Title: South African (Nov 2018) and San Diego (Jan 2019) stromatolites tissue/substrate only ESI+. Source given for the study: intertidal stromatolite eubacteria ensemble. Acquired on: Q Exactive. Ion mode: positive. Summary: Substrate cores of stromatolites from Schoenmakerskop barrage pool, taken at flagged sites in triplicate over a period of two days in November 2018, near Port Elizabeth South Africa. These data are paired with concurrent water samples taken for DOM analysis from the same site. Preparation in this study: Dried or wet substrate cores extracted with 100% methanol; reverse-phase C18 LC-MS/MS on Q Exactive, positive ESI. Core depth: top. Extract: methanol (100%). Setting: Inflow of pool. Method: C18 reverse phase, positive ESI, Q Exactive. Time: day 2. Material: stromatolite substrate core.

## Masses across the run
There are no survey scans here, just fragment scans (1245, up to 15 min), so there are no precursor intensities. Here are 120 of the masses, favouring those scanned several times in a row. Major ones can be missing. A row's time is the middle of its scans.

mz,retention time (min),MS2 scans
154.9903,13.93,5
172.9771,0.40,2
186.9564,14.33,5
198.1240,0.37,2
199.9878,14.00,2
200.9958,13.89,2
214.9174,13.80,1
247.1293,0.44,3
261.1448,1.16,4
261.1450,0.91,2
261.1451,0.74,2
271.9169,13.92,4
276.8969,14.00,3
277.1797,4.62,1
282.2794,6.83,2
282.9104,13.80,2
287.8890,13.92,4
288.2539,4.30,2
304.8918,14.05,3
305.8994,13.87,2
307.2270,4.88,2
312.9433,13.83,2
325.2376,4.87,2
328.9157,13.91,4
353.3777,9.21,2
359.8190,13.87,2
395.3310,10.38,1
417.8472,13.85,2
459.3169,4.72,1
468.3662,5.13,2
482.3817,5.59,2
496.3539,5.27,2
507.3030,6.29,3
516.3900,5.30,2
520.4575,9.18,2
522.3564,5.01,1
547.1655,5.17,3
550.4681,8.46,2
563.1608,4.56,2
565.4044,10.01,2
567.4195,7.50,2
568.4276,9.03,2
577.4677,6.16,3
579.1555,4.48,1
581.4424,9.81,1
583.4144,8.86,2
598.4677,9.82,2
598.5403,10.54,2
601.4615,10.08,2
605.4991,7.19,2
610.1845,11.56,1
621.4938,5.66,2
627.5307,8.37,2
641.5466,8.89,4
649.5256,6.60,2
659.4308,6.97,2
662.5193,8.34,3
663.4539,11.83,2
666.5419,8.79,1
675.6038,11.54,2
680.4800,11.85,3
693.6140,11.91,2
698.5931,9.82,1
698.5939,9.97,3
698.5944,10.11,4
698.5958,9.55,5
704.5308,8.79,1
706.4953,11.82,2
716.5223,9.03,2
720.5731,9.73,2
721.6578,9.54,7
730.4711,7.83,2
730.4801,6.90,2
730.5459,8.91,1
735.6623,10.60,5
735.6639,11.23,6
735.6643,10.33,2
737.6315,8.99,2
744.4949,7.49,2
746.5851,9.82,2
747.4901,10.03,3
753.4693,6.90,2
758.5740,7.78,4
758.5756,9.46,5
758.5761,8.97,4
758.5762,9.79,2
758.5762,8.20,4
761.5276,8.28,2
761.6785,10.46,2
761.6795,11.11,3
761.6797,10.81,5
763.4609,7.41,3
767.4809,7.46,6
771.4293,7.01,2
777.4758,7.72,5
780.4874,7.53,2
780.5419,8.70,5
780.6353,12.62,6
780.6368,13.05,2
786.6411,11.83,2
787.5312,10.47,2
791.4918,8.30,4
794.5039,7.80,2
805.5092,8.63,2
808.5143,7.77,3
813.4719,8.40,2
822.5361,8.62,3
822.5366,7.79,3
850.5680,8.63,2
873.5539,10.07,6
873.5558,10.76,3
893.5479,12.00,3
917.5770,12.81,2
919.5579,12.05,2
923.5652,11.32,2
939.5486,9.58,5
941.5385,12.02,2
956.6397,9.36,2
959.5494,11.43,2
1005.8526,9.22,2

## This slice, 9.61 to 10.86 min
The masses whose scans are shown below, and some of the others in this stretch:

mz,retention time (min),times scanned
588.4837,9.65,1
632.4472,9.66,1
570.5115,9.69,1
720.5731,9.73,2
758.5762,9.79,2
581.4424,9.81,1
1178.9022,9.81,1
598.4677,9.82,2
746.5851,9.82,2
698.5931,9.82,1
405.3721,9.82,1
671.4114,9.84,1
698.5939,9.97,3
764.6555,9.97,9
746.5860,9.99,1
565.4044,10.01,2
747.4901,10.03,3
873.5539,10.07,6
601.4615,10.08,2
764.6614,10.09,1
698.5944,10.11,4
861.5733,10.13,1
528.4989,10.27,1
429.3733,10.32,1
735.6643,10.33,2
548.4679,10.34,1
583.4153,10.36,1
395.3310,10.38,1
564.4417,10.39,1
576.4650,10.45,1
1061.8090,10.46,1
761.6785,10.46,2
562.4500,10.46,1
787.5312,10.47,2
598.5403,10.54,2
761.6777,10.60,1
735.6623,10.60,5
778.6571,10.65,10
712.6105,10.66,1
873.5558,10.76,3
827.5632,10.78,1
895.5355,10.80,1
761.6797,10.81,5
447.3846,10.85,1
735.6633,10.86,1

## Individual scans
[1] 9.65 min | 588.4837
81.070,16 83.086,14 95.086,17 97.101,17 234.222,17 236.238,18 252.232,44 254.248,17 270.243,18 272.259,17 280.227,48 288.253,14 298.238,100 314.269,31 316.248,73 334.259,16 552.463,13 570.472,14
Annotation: Ion C33H66NO7+, likely [M+H]+ of C33H65NO7; structure open. Confidence 0.97.
Peaks:
570.472 C33H64NO6+
552.463 C33H62NO5+
334.259 C17H36NO5+
316.248 C17H34NO4+
314.269 C18H36NO3+
298.238 C17H32NO3+
288.253 C16H34NO3+
280.227 C17H30NO2+
272.259 C16H34NO2+
270.243 C16H32NO2+
254.248 C16H32NO+
252.232 C16H30NO+
236.238 C16H30N+
234.222 C16H28N+
97.101 C7H13+
95.086 C7H11+
83.086 C6H11+
81.070 C6H9+

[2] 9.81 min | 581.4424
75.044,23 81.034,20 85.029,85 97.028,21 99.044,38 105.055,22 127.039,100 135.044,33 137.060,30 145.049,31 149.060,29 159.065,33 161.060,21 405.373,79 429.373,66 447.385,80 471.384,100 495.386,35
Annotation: Small ions: 137.060 C8H9O2+, 127.039 C6H7O3+, 105.055 C4H9O3+, 99.044 C5H7O2+, 97.028 C5H5O2+, 85.029 C4H5O2+, 81.034 C5H5O+, 75.044 C3H7O2+.

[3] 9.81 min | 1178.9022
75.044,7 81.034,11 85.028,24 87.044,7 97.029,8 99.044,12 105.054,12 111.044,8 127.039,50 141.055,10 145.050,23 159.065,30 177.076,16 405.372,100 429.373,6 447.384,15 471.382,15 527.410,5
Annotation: Small ions: 141.055 C7H9O3+, 127.039 C6H7O3+, 111.044 C6H7O2+, 105.054 C4H9O3+, 99.044 C5H7O2+, 97.029 C5H5O2+, 87.044 C4H7O2+, 85.028 C4H5O2+, 81.034 C5H5O+, 75.044 C3H7O2+.

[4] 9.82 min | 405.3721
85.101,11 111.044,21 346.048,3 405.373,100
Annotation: Ion C27H49O2+, likely [M+H]+ of C27H48O2; structure open. Confidence 0.82.
Candidates for C27H48O2 [M+H]+, with the chance of each:
4-henicosoxyphenol, CCCCCCCCCCCCCCCCCCCCCOc1ccc(O)cc1 48%
3-henicosoxyphenol, CCCCCCCCCCCCCCCCCCCCCOc1cccc(O)c1 16%
something else 36%
Peaks:
405.373 C27H49O2+ (precursor)
111.044 C6H7O2+
85.101 C6H13+

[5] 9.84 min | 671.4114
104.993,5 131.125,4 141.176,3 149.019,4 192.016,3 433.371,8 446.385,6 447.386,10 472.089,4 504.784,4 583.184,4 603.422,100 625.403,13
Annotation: Candidate ion formulas, none certain: C34H59N2O11+, score 0.65. The first would be C34H58N2O11 as [M+H]+. Under C34H59N2O11+: peaks explained: 625.403 C33H57N2O9+, 446.385 C25H52NO5+, 149.019 C3H5N2O5+.

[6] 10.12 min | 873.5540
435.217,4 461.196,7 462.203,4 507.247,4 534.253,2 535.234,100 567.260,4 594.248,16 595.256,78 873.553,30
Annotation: Ion C54H73N4O6+, likely [M+H]+ of C54H72N4O6; structure open. Confidence 0.83. Class: Tetrapyrroles and derivatives.
Peaks:
873.553 C54H73N4O6+ (precursor)
595.256 C34H35N4O6+
594.248 C34H34N4O6+•
567.260 C33H35N4O5+
535.234 C32H31N4O4+

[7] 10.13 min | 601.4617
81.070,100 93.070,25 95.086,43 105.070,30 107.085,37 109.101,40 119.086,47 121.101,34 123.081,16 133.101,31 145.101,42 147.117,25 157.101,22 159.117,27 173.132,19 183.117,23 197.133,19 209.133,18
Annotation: Candidate ion formulas, none certain: C41H61O3+, score 0.77; C33H65N2O5S+, score 0.11. The first would be C41H60O3 as [M+H]+. Under C41H61O3+: peaks explained: 209.133 C16H17+, 197.133 C15H17+, 183.117 C14H15+, 173.132 C13H17+, 159.117 C12H15+, 157.101 C12H13+, 147.117 C11H15+, 145.101 C11H13+, 133.101 C10H13+, 123.081 C8H11O+, 121.101 C9H13+, 119.086 C9H11+, 109.101 C8H13+, 107.085 C8H11+, 105.070 C8H9+, 95.086 C7H11+, 93.070 C7H9+, 81.070 C6H9+.

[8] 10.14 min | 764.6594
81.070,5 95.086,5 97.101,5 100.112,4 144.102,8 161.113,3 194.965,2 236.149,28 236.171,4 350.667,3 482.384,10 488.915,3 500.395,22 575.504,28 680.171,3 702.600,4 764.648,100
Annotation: Small ions: 144.102 C7H14NO2+, 100.112 C6H14N+, 97.101 C7H13+, 95.086 C7H11+, 81.070 C6H9+.

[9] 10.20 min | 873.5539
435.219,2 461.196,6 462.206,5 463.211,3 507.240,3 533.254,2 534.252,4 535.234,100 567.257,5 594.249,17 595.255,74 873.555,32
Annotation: Ion C54H73N4O6+, likely [M+H]+ of C54H72N4O6; structure open. Confidence 0.83. Class: Tetrapyrroles and derivatives.
Peaks:
873.555 C54H73N4O6+ (precursor)
595.255 C34H35N4O6+
594.249 C34H34N4O6+•
535.234 C32H31N4O4+
462.206 C31H28NO3+

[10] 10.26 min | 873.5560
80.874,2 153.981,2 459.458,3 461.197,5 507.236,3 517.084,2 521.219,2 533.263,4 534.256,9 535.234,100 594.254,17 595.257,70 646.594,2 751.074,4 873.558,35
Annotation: Ion C54H73N4O6+, likely [M+H]+ of C54H72N4O6; structure open. Confidence 0.82. Class: Tetrapyrroles and derivatives.
Peaks:
873.558 C54H73N4O6+ (precursor)
595.257 C34H35N4O6+
535.234 C32H31N4O4+

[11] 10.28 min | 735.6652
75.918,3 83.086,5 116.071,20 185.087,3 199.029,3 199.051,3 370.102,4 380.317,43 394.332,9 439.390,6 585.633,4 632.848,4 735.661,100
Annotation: Small ions: 116.071 C5H10NO2+, 83.086 C6H11+.

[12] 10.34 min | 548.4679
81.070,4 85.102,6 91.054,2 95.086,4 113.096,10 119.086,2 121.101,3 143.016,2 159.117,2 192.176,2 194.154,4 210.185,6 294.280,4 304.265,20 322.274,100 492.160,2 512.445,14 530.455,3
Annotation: Best ion formula, uncertain: C34H62NO4+. Confidence 0.53.
Peaks:
512.445 C34H58NO2+
322.274 C20H36NO2+
304.265 C20H34NO+
294.280 C19H36NO+
210.185 C13H24NO+
194.154 C12H20NO+
113.096 C7H13O+
95.086 C7H11+
85.102 C6H13+
81.070 C6H9+

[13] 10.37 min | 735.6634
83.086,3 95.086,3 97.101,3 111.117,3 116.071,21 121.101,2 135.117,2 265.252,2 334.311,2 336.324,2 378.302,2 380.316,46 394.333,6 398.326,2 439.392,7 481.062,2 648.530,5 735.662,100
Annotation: Candidate ion formulas, none certain: C45H87N2O5+, score 0.09. Small ions: 116.071 C5H10NO2+, 111.117 C8H15+, 97.101 C7H13+, 95.086 C7H11+, 83.086 C6H11+.

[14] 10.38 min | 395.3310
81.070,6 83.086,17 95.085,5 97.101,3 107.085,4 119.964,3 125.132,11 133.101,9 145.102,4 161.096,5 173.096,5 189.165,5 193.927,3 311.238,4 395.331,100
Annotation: The ion is C28H43O+. Confidence 1.00. Class: Steroids and steroid derivatives.
Peaks:
395.331 C28H43O+ (precursor)
311.238 C22H31O+
189.165 C14H21+
173.096 C12H13O+
161.096 C11H13O+
145.102 C11H13+
133.101 C10H13+
125.132 C9H17+
107.085 C8H11+
97.101 C7H13+
95.085 C7H11+
83.086 C6H11+
81.070 C6H9+

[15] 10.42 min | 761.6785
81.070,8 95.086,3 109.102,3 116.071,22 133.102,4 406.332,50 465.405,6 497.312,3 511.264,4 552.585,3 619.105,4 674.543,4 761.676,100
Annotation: Small ions: 133.102 C10H13+, 116.071 C5H10NO2+, 109.102 C8H13+, 95.086 C7H11+, 81.070 C6H9+.

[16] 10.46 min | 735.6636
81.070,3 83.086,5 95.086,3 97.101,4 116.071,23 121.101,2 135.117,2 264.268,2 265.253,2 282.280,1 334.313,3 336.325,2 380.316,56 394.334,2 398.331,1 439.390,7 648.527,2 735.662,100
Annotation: Candidate ion formulas, none certain: C45H87N2O5+, score 0.09. Small ions: 116.071 C5H10NO2+, 97.101 C7H13+, 95.086 C7H11+, 83.086 C6H11+, 81.070 C6H9+.

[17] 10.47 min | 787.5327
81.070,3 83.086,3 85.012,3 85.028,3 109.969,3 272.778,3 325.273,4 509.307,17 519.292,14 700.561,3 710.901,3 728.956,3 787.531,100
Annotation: Best ion formula, uncertain: C44H76NaO10+. Confidence 0.65.
Peaks:
787.531 C44H76NaO10+ (precursor)
519.292 C27H44NaO8+
509.307 C26H46NaO8+
325.273 C20H37O3+
85.028 C4H5O2+
83.086 C6H11+
81.070 C6H9+

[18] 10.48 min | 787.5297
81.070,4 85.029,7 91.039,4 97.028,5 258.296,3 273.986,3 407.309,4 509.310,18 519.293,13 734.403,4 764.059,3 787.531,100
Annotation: Small ions: 97.028 C5H5O2+, 91.039 C3H7O3+, 85.029 C4H5O2+, 81.070 C6H9+.

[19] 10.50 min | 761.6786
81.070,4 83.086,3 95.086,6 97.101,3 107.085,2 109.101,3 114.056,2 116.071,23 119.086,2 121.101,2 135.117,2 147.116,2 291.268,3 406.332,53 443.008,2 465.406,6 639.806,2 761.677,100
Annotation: Small ions: 116.071 C5H10NO2+, 109.101 C8H13+, 97.101 C7H13+, 95.086 C7H11+, 83.086 C6H11+, 81.070 C6H9+.

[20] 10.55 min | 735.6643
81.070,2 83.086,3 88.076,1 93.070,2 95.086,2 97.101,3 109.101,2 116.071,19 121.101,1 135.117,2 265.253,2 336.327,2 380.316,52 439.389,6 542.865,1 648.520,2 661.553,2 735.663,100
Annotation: Small ions: 116.071 C5H10NO2+, 97.101 C7H13+, 83.086 C6H11+.

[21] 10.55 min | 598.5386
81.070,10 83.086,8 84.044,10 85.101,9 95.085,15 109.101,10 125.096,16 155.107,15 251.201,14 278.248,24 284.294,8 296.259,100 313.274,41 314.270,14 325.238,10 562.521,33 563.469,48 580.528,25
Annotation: Tentatively the lipid Cer 36:1;O4 (C36H71NO5, [M+H]+). A better scan would help confirm this. Confidence 0.73.
Peaks:
580.528 C36H70NO4+
562.521 C36H68NO3+
325.238 C19H33O4+
314.270 C18H36NO3+
313.274 C19H37O3+
296.259 C18H34NO2+
284.294 C18H38NO+
278.248 C18H32NO+
251.201 C16H27O2+
155.107 C9H15O2+
125.096 C8H13O+
109.101 C8H13+
95.085 C7H11+
85.101 C6H13+
84.044 C4H6NO+
83.086 C6H11+
81.070 C6H9+

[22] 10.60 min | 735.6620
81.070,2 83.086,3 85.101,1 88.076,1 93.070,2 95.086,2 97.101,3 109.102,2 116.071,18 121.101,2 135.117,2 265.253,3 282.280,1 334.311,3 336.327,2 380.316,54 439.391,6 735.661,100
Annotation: Candidate ion formulas, none certain: C45H87N2O5+, score 0.59. Under C45H87N2O5+: assigned product ions: 439.391 C26H51N2O3+, 380.316 C23H42NO3+, 334.311 C22H40NO+, 265.253 C18H33O+, 116.071 C5H10NO2+, 97.101 C7H13+, 95.086 C7H11+, 83.086 C6H11+, 81.070 C6H9+.

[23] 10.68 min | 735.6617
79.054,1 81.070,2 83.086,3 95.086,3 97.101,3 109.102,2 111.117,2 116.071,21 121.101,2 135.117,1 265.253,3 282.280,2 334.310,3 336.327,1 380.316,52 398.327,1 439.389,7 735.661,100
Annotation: Candidate ion formulas, none certain: C45H87N2O5+, score 0.63. Under C45H87N2O5+: peaks explained: 439.389 C26H51N2O3+, 380.316 C23H42NO3+, 334.310 C22H40NO+, 265.253 C18H33O+, 121.101 C9H13+, 116.071 C5H10NO2+, 97.101 C7H13+, 95.086 C7H11+, 83.086 C6H11+, 81.070 C6H9+.

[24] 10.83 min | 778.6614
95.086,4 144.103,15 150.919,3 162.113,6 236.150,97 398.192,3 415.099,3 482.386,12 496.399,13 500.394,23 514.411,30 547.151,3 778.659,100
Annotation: Small ions: 162.113 C7H16NO3+, 144.103 C7H14NO2+.

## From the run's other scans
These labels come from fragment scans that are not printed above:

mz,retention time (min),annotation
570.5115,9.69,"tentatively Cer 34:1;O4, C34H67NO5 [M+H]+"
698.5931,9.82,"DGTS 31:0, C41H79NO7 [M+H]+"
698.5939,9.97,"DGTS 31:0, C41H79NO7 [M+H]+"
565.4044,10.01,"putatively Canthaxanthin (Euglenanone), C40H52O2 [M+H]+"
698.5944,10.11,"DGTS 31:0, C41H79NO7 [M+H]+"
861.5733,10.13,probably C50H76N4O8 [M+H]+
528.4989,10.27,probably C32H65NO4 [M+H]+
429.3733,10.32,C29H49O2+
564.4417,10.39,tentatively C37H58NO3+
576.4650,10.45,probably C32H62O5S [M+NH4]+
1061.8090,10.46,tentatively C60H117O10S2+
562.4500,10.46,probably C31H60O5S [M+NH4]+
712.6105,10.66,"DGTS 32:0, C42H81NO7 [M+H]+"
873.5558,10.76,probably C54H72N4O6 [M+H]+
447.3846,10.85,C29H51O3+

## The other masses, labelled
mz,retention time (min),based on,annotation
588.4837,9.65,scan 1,probably C33H65NO7 [M+H]+
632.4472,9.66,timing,probably [M+2Na-H]+ of the molecule that gives 588.4837 (C33H65NO7)
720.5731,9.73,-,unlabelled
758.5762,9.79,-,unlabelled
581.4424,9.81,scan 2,unlabelled
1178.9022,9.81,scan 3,unlabelled
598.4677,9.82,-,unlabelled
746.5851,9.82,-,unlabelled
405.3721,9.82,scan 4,probably C27H48O2 [M+H]+
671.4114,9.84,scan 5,unlabelled
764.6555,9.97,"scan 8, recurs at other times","unlabelled (perhaps background, or a peak's tail)"
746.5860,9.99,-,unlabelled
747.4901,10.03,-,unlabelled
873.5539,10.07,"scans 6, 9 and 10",probably C54H72N4O6 [M+H]+
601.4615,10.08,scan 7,unlabelled
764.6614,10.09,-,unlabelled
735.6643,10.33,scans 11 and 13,unlabelled
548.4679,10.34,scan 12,tentatively C34H62NO4+
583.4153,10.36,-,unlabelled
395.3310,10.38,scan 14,C28H43O+
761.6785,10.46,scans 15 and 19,unlabelled
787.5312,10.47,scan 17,tentatively C44H76NaO10+
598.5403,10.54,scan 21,"tentatively Cer 36:1;O4, C36H71NO5 [M+H]+"
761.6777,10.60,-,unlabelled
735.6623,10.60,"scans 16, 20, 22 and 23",unlabelled
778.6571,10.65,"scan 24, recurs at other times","unlabelled (perhaps background, or a peak's tail)"
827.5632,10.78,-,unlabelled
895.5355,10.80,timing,probably [M+Na]+ of the molecule that gives 873.5558 (C54H72N4O6)
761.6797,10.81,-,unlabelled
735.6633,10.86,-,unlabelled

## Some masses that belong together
- At 9.65 min, 2 masses probably come from one molecule, C33H65NO7: 588.4837 [M+H]+ and 632.4472 [M+2Na-H]+.
- At 10.76 min, 2 masses probably come from one molecule, C54H72N4O6: 873.5558 [M+H]+ and 895.5355 [M+Na]+.